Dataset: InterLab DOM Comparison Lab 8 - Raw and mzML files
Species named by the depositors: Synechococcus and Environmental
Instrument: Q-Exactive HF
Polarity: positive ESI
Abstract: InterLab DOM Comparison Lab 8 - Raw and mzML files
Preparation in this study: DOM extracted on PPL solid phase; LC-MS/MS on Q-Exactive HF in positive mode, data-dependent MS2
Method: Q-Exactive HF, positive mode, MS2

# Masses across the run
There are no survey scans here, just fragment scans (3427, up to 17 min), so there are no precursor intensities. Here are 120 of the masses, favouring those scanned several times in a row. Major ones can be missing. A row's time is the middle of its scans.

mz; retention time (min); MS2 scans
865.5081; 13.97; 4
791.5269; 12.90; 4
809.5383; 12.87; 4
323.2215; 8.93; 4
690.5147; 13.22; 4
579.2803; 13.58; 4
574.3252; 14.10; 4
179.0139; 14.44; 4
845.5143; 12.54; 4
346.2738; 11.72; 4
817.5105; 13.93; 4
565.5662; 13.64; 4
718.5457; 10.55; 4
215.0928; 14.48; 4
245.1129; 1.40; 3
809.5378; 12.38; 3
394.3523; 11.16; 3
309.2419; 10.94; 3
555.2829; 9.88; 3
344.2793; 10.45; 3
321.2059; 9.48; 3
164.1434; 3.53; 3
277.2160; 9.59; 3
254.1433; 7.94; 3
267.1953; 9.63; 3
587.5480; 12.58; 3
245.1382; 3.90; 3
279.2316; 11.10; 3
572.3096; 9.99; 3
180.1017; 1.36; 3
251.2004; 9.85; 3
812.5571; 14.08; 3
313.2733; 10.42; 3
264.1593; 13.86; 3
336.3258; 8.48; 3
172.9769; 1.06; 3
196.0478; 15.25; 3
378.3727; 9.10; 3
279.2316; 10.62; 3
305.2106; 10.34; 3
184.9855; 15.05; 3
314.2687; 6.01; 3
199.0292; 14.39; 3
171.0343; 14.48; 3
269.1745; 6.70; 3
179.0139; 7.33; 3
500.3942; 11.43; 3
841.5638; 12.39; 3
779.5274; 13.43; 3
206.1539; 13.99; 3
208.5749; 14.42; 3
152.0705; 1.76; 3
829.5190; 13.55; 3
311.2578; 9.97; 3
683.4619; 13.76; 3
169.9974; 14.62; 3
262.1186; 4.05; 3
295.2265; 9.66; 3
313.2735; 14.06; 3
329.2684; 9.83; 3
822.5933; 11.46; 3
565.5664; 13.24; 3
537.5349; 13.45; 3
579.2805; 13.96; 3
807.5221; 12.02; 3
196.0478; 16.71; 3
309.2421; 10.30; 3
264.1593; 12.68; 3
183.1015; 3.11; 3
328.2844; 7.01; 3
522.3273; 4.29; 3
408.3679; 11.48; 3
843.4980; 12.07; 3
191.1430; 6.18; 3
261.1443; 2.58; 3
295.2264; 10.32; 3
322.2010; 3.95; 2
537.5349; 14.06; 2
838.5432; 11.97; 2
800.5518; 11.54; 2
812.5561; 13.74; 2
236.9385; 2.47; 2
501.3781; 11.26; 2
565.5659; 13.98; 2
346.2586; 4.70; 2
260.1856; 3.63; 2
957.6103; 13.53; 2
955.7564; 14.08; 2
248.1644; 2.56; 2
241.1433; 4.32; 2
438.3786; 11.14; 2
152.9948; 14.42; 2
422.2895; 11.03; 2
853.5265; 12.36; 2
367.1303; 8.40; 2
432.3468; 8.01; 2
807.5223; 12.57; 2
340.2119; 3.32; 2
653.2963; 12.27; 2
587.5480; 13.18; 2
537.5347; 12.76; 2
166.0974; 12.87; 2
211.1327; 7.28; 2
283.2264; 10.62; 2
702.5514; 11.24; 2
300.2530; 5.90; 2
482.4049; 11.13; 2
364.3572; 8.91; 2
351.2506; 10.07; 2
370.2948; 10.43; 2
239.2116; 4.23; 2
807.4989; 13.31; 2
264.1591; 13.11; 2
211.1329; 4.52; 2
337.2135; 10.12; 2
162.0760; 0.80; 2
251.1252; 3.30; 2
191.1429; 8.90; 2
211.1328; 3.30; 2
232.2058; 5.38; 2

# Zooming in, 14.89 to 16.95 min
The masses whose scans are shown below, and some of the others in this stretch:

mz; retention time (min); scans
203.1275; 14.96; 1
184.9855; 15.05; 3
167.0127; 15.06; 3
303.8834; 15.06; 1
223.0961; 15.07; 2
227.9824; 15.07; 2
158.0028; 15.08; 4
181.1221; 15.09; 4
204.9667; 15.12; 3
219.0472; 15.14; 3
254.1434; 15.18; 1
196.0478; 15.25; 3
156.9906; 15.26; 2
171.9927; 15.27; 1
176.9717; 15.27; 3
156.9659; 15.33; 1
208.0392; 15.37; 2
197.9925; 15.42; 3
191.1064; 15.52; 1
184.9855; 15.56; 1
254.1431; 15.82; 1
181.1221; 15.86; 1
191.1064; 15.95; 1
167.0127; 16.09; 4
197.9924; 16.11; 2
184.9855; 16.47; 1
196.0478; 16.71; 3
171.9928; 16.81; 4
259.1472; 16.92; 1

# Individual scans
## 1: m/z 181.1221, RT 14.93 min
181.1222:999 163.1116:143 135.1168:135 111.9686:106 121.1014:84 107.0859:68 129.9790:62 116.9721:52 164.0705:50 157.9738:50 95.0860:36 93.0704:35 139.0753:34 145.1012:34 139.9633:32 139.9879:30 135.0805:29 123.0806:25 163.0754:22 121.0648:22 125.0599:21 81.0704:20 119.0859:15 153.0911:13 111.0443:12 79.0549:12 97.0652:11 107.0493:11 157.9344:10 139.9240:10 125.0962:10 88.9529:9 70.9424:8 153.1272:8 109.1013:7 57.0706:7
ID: Composition C11H17O2+; not identified further. Confidence 1.00.
Assigned peaks: 181.1222 C11H17O2+ (precursor) | 163.1116 C11H15O+ | 153.1272 C10H17O+ | 153.0911 C9H13O2+ | 145.1012 C11H13+ | 139.0753 C8H11O2+ | 135.1168 C10H15+ | 135.0805 C9H11O+ | 125.0962 C8H13O+ | 125.0599 C7H9O2+ | 123.0806 C8H11O+ | 121.1014 C9H13+ | 121.0648 C8H9O+ | 119.0859 C9H11+ | 111.0443 C6H7O2+ | 109.1013 C8H13+ | 107.0859 C8H11+ | 107.0493 C7H7O+ | 97.0652 C6H9O+ | 95.0860 C7H11+ | 93.0704 C7H9+ | 81.0704 C6H9+ | 79.0549 C6H7+ | 57.0706 C4H9+
Structure candidates for C11H16O2 [M+H]+, most likely first: Dihydroactinidiolide, CC1(C)CCCC2(C)OC(=O)C=C12, p=35% | none of these, p=65%

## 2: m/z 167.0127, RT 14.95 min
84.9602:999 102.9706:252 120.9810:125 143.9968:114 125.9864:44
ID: Likely inorganic or metal-containing ion. Confidence 0.80.

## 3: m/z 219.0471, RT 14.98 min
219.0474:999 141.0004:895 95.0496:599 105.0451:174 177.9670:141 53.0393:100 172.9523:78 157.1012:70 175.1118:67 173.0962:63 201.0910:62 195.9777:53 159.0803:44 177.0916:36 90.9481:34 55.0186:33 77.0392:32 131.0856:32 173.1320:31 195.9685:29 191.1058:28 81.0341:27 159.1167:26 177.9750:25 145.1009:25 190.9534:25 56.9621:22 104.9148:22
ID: [M+H]+ of C12H10O2S; best candidate, uncertain: Diphenylsulfone, O=S(=O)(c1ccccc1)c1ccccc1. Confidence 0.68.
Assigned peaks: 219.0474 C12H11O2S+ (precursor) | 159.0803 C11H11O+ | 141.0004 C6H5O2S+ | 95.0496 C6H7O+ | 53.0393 C4H5+
Structure candidates for C12H10O2S [M+H]+, most likely first: Diphenylsulfone, O=S(=O)(c1ccccc1)c1ccccc1, p=68% | none of these, p=32%

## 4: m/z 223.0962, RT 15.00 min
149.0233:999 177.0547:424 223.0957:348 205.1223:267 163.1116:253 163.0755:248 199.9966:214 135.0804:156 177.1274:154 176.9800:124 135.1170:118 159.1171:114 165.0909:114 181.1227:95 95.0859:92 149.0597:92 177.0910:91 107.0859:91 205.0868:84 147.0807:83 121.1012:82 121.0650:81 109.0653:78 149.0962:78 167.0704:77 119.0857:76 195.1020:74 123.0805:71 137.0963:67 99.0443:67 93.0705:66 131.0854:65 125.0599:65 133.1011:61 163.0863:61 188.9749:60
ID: [M+H]+ of C12H14O4; a weak lead is Diethyl phthalate, CCOC(=O)c1ccccc1C(=O)OCC or something close to it. Confidence 0.60.
Assigned peaks: 223.0957 C12H15O4+ (precursor) | 205.0868 C12H13O3+ | 195.1020 C11H15O3+ | 177.0910 C11H13O2+ | 177.0547 C10H9O3+ | 167.0704 C9H11O3+ | 165.0909 C10H13O2+ | 163.0755 C10H11O2+ | 149.0962 C10H13O+ | 149.0597 C9H9O2+ | 149.0233 C8H5O3+ | 147.0807 C10H11O+ | 137.0963 C9H13O+ | 135.1170 C10H15+ | 135.0804 C9H11O+ | 133.1011 C10H13+ | 131.0854 C10H11+ | 125.0599 C7H9O2+ | 123.0805 C8H11O+ | 121.1012 C9H13+ | 121.0650 C8H9O+ | 119.0857 C9H11+ | 109.0653 C7H9O+ | 107.0859 C8H11+ | 99.0443 C5H7O2+ | 95.0859 C7H11+ | 93.0705 C7H9+
Structure candidates for C12H14O4 [M+H]+, most likely first: Diethyl phthalate, CCOC(=O)c1ccccc1C(=O)OCC, p=46% | none of these, p=54%

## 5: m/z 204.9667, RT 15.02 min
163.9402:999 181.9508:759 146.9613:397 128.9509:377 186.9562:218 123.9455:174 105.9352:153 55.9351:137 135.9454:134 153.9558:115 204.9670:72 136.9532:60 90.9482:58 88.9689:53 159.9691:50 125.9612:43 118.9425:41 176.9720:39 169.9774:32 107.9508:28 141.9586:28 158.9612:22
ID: Likely inorganic or metal-containing ion. Confidence 0.80.

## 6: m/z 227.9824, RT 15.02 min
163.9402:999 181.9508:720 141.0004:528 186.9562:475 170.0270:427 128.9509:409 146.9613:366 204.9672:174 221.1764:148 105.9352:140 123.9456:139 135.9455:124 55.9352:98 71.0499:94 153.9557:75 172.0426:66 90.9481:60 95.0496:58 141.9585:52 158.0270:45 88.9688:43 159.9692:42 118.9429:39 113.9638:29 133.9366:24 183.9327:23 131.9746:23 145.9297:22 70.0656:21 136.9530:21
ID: Likely inorganic or metal-containing ion. Confidence 0.80.

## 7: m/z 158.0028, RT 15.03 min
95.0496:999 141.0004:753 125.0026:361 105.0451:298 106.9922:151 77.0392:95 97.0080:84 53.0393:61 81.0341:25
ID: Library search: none. No formula scored well. By mass alone: 77.0392 C6H5+.

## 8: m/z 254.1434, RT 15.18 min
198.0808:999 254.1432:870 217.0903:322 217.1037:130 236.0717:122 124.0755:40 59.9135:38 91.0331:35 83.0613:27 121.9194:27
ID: Likely Irgarol, CSc1nc(NC2CC2)nc(NC(C)(C)C)n1 (C11H19N5S, [M+H]+). This scan alone may not settle the call. Confidence 0.88.
Assigned peaks: 254.1432 C11H20N5S+ (precursor) | 198.0808 C7H12N5S+ from *Nc1nc(NC2CC2)nc(SC)n1
Structure candidates for C11H19N5S [M+H]+, most likely first: Irgarol, CSc1nc(NC2CC2)nc(NC(C)(C)C)n1, p=88% | none of these, p=12%

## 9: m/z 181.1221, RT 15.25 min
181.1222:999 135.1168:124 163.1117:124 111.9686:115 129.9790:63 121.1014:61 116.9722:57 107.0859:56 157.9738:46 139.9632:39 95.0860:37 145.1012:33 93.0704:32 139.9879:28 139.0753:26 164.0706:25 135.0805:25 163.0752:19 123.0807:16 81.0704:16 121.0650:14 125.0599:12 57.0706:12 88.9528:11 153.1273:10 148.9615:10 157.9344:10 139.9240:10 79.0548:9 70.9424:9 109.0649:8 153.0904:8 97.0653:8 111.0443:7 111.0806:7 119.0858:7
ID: Composition C11H17O2+; not identified further. Confidence 1.00.
Assigned peaks: 181.1222 C11H17O2+ (precursor) | 163.1117 C11H15O+ | 153.1273 C10H17O+ | 153.0904 C9H13O2+ | 145.1012 C11H13+ | 139.0753 C8H11O2+ | 135.1168 C10H15+ | 135.0805 C9H11O+ | 125.0599 C7H9O2+ | 123.0807 C8H11O+ | 121.1014 C9H13+ | 121.0650 C8H9O+ | 119.0858 C9H11+ | 111.0806 C7H11O+ | 111.0443 C6H7O2+ | 109.0649 C7H9O+ | 107.0859 C8H11+ | 97.0653 C6H9O+ | 95.0860 C7H11+ | 93.0704 C7H9+ | 81.0704 C6H9+ | 79.0548 C6H7+ | 57.0706 C4H9+
Structure candidates for C11H16O2 [M+H]+, most likely first: Dihydroactinidiolide, CC1(C)CCCC2(C)OC(=O)C=C12, p=35% | none of these, p=65%

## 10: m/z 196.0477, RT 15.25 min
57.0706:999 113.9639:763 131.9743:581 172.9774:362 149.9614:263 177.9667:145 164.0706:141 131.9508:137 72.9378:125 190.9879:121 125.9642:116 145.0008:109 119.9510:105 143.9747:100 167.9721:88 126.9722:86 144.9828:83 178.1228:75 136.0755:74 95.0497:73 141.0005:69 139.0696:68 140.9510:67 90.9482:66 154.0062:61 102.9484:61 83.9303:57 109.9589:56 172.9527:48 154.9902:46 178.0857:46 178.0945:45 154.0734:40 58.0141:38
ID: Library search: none. No formula scored well.

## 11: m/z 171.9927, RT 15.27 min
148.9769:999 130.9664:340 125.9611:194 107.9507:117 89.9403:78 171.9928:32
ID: Likely inorganic or metal-containing ion. Confidence 0.80.

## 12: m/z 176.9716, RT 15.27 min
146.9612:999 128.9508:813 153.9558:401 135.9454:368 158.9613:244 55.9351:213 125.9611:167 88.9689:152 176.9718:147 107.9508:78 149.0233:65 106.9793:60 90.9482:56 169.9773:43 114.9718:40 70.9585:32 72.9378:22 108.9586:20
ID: Likely inorganic or metal-containing ion. Confidence 0.80.

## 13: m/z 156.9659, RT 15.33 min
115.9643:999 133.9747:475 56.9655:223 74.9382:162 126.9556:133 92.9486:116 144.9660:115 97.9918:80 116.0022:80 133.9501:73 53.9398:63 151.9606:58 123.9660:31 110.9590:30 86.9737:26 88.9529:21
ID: Likely inorganic or metal-containing ion. Confidence 0.80.

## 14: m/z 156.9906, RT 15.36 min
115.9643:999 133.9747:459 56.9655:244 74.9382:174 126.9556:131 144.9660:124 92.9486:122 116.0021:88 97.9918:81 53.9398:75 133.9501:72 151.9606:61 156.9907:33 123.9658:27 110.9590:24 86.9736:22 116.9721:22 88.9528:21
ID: Likely inorganic or metal-containing ion. Confidence 0.80.

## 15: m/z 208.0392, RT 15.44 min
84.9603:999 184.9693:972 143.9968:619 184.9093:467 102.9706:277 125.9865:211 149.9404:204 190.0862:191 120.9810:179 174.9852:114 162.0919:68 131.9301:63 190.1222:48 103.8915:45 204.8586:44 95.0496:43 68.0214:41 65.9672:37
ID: Likely inorganic or metal-containing ion. Confidence 0.80.

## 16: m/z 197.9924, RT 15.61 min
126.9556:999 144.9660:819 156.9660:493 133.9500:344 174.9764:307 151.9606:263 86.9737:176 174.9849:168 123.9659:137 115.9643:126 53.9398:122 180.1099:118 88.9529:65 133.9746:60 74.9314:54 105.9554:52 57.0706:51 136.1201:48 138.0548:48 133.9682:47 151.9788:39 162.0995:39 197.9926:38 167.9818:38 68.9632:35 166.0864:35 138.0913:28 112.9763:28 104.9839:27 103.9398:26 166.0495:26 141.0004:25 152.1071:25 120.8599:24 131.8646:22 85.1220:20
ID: Likely inorganic or metal-containing ion. Confidence 0.80.

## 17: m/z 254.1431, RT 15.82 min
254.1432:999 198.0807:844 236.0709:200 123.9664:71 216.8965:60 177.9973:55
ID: Irgarol, CSc1nc(NC2CC2)nc(NC(C)(C)C)n1; C11H19N5S, [M+H]+. No standard was run. Confidence 0.94.
Assigned peaks: 254.1432 C11H20N5S+ (precursor) | 198.0807 C7H12N5S+ from *Nc1nc(NC2CC2)nc(SC)n1
Structure candidates for C11H19N5S [M+H]+, most likely first: Irgarol, CSc1nc(NC2CC2)nc(NC(C)(C)C)n1, p=94% | none of these, p=6%

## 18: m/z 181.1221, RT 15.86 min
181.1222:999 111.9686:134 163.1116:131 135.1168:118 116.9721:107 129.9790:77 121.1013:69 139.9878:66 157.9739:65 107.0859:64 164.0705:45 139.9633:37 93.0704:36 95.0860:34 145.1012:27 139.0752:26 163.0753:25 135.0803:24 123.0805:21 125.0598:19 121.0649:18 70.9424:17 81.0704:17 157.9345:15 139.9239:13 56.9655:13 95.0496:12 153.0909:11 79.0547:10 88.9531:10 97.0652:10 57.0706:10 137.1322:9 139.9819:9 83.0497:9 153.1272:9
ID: Composition C11H17O2+; not identified further. Confidence 1.00.
Assigned peaks: 181.1222 C11H17O2+ (precursor) | 163.1116 C11H15O+ | 153.1272 C10H17O+ | 153.0909 C9H13O2+ | 145.1012 C11H13+ | 139.0752 C8H11O2+ | 137.1322 C10H17+ | 135.1168 C10H15+ | 135.0803 C9H11O+ | 125.0598 C7H9O2+ | 123.0805 C8H11O+ | 121.1013 C9H13+ | 121.0649 C8H9O+ | 107.0859 C8H11+ | 97.0652 C6H9O+ | 95.0860 C7H11+ | 95.0496 C6H7O+ | 93.0704 C7H9+ | 83.0497 C5H7O+ | 81.0704 C6H9+ | 79.0547 C6H7+ | 57.0706 C4H9+

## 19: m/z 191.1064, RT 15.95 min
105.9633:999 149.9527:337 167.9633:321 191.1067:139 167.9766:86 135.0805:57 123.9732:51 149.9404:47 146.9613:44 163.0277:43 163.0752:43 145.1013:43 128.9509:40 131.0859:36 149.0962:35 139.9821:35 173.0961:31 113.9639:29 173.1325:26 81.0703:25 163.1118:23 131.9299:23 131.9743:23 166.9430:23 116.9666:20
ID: Best ion formula, uncertain: C12H15O2+. Much of the strong signal is not assigned to this ion.

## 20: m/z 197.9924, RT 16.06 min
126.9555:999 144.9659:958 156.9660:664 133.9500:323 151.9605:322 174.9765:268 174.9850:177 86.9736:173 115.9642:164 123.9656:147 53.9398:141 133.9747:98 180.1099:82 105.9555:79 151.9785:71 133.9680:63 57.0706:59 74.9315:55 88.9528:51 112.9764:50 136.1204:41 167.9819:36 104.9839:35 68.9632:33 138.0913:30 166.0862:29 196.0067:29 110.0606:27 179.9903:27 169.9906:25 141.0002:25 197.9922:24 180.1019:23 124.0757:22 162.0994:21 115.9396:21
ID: Likely inorganic or metal-containing ion. Confidence 0.80.

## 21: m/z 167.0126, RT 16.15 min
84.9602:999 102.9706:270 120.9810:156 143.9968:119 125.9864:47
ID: Likely inorganic or metal-containing ion. Confidence 0.80.

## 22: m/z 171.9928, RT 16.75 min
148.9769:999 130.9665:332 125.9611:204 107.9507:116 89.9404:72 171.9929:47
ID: Likely inorganic or metal-containing ion. Confidence 0.80.

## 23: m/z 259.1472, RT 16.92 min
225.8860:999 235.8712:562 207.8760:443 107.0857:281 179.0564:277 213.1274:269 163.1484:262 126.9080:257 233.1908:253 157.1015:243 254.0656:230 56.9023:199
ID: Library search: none. No formula scored well. By mass alone: 163.1484 C12H19+, 157.1015 C12H13+, 107.0857 C8H11+.

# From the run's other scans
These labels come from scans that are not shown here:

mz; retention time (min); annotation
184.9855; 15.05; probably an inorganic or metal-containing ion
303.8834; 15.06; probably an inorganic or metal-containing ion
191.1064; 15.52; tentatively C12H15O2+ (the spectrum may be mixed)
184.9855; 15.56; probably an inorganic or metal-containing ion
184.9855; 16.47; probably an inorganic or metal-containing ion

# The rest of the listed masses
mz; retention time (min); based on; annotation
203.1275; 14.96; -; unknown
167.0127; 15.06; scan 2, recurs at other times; probably an inorganic or metal-containing ion (perhaps background, or a peak's tail)
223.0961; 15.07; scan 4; tentatively Diethyl phthalate or an isomer, C12H14O4 [M+H]+, usually a lab contaminant
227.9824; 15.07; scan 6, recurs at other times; probably an inorganic or metal-containing ion (perhaps background, or a peak's tail)
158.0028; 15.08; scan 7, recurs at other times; unknown (perhaps background, or a peak's tail)
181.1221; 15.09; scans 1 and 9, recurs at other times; C11H17O2+ (perhaps background, or a peak's tail)
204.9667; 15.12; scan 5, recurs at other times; probably an inorganic or metal-containing ion (perhaps background, or a peak's tail)
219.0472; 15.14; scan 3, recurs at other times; tentatively Diphenylsulfone, C12H10O2S [M+H]+, usually a lab contaminant (perhaps background, or a peak's tail)
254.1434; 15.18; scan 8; likely Irgarol, C11H19N5S [M+H]+
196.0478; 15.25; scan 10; unknown
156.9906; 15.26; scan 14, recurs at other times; probably an inorganic or metal-containing ion (perhaps background, or a peak's tail)
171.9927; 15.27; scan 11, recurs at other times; probably an inorganic or metal-containing ion (perhaps background, or a peak's tail)
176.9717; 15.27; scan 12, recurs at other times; probably an inorganic or metal-containing ion (perhaps background, or a peak's tail)
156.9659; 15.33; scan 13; probably an inorganic or metal-containing ion
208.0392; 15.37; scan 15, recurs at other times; probably an inorganic or metal-containing ion (perhaps background, or a peak's tail)
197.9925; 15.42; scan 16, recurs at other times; probably an inorganic or metal-containing ion (perhaps background, or a peak's tail)
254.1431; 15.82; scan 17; Irgarol, C11H19N5S [M+H]+
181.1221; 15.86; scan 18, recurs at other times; C11H17O2+ (perhaps background, or a peak's tail)
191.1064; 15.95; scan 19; tentatively C12H15O2+ (the spectrum may be mixed)
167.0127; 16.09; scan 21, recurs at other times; probably an inorganic or metal-containing ion (perhaps background, or a peak's tail)
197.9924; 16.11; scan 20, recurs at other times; probably an inorganic or metal-containing ion (perhaps background, or a peak's tail)
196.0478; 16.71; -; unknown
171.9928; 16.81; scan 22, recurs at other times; probably an inorganic or metal-containing ion (perhaps background, or a peak's tail)
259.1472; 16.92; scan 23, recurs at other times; unknown (perhaps background, or a peak's tail)